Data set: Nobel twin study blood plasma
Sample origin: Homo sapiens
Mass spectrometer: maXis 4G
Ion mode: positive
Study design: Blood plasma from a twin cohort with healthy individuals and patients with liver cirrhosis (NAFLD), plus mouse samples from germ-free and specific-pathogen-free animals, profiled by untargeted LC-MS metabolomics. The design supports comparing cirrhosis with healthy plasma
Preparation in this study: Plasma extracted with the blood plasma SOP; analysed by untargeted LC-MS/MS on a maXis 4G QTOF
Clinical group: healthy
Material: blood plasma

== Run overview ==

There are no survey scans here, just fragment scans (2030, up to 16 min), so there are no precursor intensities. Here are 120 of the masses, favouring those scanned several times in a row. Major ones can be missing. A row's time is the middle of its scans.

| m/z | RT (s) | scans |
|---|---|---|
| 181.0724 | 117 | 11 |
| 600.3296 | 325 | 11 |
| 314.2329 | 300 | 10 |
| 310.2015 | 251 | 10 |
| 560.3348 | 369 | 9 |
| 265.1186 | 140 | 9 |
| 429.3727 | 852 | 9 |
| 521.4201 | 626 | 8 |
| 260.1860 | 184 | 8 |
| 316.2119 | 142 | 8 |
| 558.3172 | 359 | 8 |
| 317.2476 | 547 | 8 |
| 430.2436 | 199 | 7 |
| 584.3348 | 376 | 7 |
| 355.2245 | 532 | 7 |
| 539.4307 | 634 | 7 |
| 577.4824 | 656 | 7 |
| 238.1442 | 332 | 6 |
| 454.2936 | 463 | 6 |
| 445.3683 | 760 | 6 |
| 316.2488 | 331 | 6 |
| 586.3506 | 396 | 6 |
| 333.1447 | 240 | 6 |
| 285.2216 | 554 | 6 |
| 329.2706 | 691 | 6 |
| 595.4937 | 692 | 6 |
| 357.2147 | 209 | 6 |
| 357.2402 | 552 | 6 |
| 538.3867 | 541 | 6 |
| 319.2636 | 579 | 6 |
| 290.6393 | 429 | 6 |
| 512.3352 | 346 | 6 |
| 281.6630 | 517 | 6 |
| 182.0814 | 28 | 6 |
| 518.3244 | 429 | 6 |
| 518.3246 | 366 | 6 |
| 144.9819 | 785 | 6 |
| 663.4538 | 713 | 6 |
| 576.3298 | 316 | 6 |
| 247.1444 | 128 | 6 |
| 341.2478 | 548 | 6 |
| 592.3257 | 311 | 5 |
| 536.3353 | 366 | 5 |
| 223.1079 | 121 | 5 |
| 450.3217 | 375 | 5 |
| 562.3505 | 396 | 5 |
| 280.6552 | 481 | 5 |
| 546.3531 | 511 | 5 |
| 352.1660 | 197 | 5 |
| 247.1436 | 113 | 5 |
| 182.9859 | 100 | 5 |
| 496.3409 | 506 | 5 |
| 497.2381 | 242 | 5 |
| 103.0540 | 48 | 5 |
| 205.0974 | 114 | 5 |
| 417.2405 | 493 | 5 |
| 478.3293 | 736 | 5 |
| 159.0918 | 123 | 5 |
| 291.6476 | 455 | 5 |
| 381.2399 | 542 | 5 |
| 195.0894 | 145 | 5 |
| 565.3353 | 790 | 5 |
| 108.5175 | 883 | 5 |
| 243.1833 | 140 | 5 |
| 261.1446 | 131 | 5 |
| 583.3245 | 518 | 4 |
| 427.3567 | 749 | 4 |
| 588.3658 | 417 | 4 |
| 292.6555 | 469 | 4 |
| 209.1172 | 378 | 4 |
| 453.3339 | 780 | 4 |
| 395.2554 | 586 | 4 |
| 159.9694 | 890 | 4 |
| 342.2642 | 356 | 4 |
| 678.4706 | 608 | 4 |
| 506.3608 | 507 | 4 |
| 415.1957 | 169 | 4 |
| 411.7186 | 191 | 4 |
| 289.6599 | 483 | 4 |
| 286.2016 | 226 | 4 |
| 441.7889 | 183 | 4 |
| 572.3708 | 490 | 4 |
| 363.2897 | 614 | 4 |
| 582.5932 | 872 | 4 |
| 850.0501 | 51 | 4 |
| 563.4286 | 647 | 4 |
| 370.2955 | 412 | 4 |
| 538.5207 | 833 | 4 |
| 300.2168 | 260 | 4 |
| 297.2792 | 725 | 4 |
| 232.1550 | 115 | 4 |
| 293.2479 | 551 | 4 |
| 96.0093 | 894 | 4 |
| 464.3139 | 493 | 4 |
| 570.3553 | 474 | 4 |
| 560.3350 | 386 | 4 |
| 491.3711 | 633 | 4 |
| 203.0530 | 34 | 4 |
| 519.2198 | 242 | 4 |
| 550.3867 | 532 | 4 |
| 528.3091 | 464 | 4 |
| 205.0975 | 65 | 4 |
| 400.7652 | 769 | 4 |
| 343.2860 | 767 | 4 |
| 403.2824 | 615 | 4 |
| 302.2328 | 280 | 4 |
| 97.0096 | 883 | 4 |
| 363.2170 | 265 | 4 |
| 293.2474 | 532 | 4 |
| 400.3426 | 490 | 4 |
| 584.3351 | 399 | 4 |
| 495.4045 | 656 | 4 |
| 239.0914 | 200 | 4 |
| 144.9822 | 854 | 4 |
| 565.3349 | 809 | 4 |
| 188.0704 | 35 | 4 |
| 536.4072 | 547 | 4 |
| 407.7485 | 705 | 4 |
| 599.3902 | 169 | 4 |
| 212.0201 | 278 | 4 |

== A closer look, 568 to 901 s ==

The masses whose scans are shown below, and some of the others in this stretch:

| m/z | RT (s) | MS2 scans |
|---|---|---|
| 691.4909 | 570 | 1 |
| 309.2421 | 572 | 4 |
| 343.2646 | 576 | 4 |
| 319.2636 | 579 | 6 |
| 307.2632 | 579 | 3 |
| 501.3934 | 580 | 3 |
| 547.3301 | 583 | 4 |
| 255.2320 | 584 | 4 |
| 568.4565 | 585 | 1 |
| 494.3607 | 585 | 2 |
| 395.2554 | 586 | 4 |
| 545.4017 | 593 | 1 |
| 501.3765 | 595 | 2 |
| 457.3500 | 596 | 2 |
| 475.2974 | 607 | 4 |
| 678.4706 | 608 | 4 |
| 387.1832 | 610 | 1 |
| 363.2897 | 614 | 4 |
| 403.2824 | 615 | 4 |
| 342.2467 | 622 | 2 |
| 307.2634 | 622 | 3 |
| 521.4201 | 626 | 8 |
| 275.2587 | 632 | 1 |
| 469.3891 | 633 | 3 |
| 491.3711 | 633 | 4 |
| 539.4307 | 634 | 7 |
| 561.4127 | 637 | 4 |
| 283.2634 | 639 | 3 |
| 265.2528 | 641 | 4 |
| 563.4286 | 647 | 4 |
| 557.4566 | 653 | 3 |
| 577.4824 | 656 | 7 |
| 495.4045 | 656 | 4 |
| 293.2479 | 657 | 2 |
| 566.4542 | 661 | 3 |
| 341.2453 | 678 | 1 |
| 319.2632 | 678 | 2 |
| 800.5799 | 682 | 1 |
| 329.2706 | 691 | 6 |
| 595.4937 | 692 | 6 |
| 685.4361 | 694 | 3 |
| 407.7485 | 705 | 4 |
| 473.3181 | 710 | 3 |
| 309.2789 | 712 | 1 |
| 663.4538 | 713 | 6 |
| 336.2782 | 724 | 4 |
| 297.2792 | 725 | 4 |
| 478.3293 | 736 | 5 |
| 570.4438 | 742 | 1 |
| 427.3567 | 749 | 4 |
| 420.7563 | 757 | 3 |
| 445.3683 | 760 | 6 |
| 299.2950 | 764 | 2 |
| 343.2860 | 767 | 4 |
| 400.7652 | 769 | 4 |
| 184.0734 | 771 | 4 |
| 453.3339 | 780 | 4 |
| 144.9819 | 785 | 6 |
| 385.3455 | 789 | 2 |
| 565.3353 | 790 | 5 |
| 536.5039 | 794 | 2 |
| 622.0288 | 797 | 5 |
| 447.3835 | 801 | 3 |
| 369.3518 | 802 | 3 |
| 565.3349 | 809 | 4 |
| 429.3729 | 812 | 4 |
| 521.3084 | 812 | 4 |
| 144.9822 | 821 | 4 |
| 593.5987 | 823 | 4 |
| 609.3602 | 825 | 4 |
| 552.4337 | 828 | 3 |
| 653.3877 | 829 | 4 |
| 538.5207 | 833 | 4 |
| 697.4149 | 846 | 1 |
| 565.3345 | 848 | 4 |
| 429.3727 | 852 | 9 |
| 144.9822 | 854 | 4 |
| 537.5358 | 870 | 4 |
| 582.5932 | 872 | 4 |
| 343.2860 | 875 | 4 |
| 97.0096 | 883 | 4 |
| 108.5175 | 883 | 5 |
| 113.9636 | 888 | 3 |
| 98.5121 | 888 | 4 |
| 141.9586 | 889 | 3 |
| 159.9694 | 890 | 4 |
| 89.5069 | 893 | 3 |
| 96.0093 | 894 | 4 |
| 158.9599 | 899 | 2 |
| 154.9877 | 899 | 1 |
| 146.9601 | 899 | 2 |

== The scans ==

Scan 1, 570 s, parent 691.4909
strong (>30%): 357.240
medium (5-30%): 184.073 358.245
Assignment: Ion formula probably C42H68NaO6+.
Peak formulas, by exact mass:
357.240 C21H34NaO3+

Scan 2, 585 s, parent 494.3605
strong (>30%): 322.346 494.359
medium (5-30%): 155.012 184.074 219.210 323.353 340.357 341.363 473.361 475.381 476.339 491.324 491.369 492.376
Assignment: Ion formula probably C25H53NO6P+.

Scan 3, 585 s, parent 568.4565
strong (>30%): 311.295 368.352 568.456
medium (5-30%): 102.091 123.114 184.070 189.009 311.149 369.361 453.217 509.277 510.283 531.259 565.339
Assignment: Ion formula probably C33H62NO6+.
Peak formulas, by exact mass:
102.091 C5H12NO+
311.149 C16H23O6+
311.295 C20H39O2+
368.352 C23H46NO2+
568.456 precursor

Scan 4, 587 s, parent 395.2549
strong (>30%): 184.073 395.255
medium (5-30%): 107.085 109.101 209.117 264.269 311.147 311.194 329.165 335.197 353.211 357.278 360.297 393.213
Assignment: Low-mass fragments fit 109.101 C8H13+.

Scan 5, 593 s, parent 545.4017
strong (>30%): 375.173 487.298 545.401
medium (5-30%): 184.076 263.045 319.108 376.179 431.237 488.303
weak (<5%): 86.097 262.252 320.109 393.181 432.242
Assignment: Ion formula probably C28H58NaO8+. This ion alone may not settle the call.

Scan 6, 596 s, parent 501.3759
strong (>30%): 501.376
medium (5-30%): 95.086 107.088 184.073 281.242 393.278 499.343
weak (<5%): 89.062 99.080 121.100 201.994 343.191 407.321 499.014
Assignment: Low-mass fragments fit 99.080 C6H11O+, 95.086 C7H11+.

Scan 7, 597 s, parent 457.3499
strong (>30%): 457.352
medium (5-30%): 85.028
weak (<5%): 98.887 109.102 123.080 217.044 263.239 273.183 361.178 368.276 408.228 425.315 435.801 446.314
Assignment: Low-mass fragments fit 85.028 C4H5O2+.

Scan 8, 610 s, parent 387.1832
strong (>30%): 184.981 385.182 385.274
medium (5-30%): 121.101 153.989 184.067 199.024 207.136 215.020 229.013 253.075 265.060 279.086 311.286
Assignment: Low-mass fragments fit 121.101 C9H13+.

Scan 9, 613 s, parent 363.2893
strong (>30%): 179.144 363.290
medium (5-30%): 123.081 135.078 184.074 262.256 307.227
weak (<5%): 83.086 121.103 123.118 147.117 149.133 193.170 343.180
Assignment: Ion formula probably C23H39O3+.
Peak formulas, by exact mass:
83.086 C6H11+
123.081 C8H11O+
147.117 C11H15+
149.133 C11H17+
179.144 C12H19O+
307.227 C19H31O3+ (C4H8 lost)
363.290 precursor

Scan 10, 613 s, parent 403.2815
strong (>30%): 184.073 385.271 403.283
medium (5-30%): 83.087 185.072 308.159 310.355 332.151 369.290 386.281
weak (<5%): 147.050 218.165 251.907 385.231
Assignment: Neutral losses: H2O to 385.271.

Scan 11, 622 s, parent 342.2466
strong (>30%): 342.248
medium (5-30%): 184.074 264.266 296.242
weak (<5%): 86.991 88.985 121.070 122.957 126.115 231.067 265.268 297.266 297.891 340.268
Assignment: Neutral losses: CH2O2 to 296.242.

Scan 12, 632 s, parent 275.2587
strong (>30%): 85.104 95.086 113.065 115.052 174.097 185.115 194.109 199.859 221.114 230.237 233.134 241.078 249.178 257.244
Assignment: Ion formula probably C16H35O3+. This scan alone may not settle the call. Some main peaks are unassigned, so the spectrum may be mixed.

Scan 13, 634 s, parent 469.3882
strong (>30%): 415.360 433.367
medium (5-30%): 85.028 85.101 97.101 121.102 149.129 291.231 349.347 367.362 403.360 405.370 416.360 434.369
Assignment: Ion formula probably C28H53O5+. This scan alone may not settle the call.

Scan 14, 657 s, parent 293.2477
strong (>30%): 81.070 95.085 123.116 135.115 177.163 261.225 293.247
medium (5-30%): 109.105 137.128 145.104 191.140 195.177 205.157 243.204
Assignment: Composition C19H33O2+; not identified further.

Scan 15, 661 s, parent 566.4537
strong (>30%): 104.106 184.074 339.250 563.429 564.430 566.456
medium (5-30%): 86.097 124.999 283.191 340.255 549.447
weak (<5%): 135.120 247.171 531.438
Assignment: Probably PC O-22:0, C30H64NO6P, as [M+H]+.

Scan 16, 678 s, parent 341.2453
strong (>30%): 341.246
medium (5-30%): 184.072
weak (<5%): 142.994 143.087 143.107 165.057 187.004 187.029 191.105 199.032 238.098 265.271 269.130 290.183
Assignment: Low-mass fragments fit 143.107 C8H15O2+.

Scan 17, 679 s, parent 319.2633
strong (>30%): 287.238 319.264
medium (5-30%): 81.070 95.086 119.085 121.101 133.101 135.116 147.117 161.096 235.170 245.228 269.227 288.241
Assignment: Tentatively the lipid FA 20:4 methyl ester (C21H34O2, [M+H]+).
Peak formulas, by exact mass:
81.070 C6H9+
95.086 C7H11+
119.085 C9H11+
121.101 C9H13+
133.101 C10H13+
135.116 C10H15+
147.117 C11H15+
161.096 C11H13O+
319.264 precursor

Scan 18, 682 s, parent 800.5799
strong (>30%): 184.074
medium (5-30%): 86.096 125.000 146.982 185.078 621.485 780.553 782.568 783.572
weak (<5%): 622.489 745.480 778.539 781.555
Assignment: Ion formula probably C44H83NO9P+. Class: Glycerophospholipids.
Peak formulas, by exact mass:
86.096 C5H12N+
125.000 C2H6O4P+
184.074 C5H15NO4P+
621.485 C34H70O7P+
782.568 C44H81NO8P+ (H2O lost)

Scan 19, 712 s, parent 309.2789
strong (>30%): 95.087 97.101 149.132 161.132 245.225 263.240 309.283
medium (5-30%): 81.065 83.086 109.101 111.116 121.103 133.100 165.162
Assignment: Composition C20H37O2+; not identified further.

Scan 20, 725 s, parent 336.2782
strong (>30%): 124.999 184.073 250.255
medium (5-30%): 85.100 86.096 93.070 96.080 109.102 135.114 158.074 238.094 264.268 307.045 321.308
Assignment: Low-mass fragments fit 109.102 C8H13+, 93.070 C7H9+.

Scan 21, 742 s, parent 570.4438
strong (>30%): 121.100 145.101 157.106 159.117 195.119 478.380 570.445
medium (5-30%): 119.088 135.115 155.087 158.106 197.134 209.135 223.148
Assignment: Low-mass fragments fit 159.117 C12H15+, 145.101 C11H13+.

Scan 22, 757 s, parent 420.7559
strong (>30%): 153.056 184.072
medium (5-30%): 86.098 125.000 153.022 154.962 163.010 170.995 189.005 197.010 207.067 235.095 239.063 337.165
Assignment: Unassigned.

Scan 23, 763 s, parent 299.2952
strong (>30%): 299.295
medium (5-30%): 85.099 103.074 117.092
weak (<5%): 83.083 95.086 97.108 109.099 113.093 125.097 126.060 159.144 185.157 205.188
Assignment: Ion C19H39O2+, likely [M+H]+ of C19H38O2; structure open.

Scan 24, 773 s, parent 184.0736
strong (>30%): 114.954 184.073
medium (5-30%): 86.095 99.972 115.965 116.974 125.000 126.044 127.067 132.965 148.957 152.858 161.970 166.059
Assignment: Composition C5H15NO4P+; not identified further. May be an in-source fragment.

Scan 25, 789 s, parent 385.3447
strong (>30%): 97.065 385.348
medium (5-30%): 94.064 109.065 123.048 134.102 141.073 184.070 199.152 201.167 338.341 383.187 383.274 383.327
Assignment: Low-mass fragments fit 109.065 C7H9O+, 97.065 C6H9O+.

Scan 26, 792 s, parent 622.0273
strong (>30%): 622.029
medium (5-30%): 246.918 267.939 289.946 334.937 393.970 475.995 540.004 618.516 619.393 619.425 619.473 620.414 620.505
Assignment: No annotation.

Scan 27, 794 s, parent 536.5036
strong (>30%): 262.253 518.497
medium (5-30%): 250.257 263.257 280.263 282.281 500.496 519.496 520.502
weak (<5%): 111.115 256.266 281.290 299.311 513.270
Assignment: Ion C34H66NO3+, likely [M+H]+ of C34H65NO3; structure open. This scan alone may not settle the call.
Peak formulas, by exact mass:
262.253 C18H32N+
280.263 C18H34NO+

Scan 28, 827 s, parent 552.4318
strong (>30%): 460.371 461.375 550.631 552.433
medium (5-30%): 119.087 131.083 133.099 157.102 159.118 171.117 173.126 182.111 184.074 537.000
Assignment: Low-mass fragments fit 171.117 C13H15+.

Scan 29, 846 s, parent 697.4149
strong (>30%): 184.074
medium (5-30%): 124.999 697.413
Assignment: Formula candidates: C35H62NaO12+ 0.15.

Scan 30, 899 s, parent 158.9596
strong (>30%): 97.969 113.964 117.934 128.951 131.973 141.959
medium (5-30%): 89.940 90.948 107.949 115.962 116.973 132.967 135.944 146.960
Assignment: Reads as inorganic or metal-containing ion.

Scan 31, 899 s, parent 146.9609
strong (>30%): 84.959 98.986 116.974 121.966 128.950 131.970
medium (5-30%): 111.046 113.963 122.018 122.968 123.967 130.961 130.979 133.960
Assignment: Reads as inorganic or metal-containing ion.

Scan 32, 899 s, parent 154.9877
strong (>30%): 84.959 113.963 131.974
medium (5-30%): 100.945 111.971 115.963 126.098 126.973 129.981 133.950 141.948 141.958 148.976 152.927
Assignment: Reads as inorganic or metal-containing ion.

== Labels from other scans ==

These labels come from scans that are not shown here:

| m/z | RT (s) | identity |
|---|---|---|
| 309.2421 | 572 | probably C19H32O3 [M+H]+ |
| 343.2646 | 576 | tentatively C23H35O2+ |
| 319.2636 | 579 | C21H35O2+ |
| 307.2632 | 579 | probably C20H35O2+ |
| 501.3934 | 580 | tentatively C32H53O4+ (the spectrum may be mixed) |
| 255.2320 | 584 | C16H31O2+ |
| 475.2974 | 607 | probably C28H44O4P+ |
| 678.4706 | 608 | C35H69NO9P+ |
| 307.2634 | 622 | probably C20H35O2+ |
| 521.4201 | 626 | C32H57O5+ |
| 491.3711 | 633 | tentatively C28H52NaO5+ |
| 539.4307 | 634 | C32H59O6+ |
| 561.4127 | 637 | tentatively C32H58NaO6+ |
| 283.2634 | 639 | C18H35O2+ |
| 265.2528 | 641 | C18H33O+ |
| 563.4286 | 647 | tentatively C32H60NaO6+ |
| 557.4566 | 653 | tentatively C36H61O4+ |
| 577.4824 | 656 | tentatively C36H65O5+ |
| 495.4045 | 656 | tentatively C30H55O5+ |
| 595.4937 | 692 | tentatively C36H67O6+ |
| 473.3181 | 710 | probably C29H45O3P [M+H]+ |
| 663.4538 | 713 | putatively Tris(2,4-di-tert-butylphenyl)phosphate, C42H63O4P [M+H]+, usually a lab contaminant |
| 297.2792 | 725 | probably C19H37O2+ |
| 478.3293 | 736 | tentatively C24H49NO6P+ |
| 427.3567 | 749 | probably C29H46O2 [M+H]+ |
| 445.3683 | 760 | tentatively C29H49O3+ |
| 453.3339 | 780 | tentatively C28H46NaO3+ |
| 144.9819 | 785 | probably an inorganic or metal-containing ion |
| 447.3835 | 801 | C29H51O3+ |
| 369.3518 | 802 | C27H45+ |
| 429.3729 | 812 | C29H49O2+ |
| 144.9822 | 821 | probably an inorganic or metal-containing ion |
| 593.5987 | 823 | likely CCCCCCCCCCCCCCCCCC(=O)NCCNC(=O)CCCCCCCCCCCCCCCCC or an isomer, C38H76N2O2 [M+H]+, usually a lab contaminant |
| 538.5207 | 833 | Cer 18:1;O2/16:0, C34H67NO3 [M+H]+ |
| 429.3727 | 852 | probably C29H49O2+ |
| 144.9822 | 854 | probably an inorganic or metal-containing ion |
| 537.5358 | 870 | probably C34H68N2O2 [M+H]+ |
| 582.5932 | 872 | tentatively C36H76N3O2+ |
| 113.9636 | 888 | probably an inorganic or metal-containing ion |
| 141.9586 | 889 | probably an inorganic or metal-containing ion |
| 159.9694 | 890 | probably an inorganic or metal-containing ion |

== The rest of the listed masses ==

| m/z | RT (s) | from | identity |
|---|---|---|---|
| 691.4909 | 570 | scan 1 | tentatively C42H68NaO6+ |
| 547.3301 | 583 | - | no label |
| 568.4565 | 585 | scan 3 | tentatively C33H62NO6+ |
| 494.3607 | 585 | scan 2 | tentatively C25H53NO6P+ |
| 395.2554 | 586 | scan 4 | no label |
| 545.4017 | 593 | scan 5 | tentatively C28H58NaO8+ |
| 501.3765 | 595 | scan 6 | no label |
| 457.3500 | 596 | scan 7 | no label |
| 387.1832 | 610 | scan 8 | no label |
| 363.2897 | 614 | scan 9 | tentatively C23H39O3+ |
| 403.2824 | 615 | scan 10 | no label |
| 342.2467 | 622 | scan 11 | no label |
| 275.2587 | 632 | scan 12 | tentatively C16H35O3+ (the spectrum may be mixed) |
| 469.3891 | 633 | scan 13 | tentatively C28H53O5+ |
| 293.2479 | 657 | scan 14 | probably C19H33O2+ |
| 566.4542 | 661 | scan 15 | likely PC O-22:0, C30H64NO6P [M+H]+ |
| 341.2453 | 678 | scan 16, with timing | probably [M+Na]+ of the molecule that gives 319.2632 (tentatively FA 20:4 methyl ester) |
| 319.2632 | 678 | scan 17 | tentatively FA 20:4 methyl ester, C21H34O2 [M+H]+ |
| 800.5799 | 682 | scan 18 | tentatively C44H83NO9P+ |
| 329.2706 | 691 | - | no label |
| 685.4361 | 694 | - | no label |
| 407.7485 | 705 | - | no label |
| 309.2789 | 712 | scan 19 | probably C20H37O2+ |
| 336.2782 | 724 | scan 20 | no label |
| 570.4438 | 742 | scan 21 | no label |
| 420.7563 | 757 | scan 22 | no label |
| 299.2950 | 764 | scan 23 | probably C19H38O2 [M+H]+ |
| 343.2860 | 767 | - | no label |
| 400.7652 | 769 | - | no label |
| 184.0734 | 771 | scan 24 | probably C5H15NO4P+ |
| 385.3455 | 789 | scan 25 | no label |
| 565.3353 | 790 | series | likely an ethoxylated polymer, one of a series with steps of C2H4O |
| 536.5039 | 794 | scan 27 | probably C34H65NO3 [M+H]+ |
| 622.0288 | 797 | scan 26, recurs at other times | no label (perhaps background, or a peak's tail) |
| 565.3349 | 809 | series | likely an ethoxylated polymer, one of a series with steps of C2H4O |
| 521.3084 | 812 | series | likely an ethoxylated polymer, one of a series with steps of C2H4O |
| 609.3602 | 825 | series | likely an ethoxylated polymer, one of a series with steps of C2H4O |
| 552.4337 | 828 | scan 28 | no label |
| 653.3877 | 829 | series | likely an ethoxylated polymer, one of a series with steps of C2H4O |
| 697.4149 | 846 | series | likely an ethoxylated polymer, one of a series with steps of C2H4O |
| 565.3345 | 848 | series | likely an ethoxylated polymer, one of a series with steps of C2H4O |
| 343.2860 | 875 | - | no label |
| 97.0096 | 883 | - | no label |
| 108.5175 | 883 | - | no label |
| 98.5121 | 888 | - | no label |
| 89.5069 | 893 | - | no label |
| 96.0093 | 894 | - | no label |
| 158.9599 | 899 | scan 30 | probably an inorganic or metal-containing ion |
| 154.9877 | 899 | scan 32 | probably an inorganic or metal-containing ion |
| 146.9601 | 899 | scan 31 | probably an inorganic or metal-containing ion |

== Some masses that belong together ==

- At 678 s, 2 masses probably come from one molecule, tentatively FA 20:4 methyl ester (C21H34O2): 319.2632 [M+H]+ and 341.2453 [M+Na]+.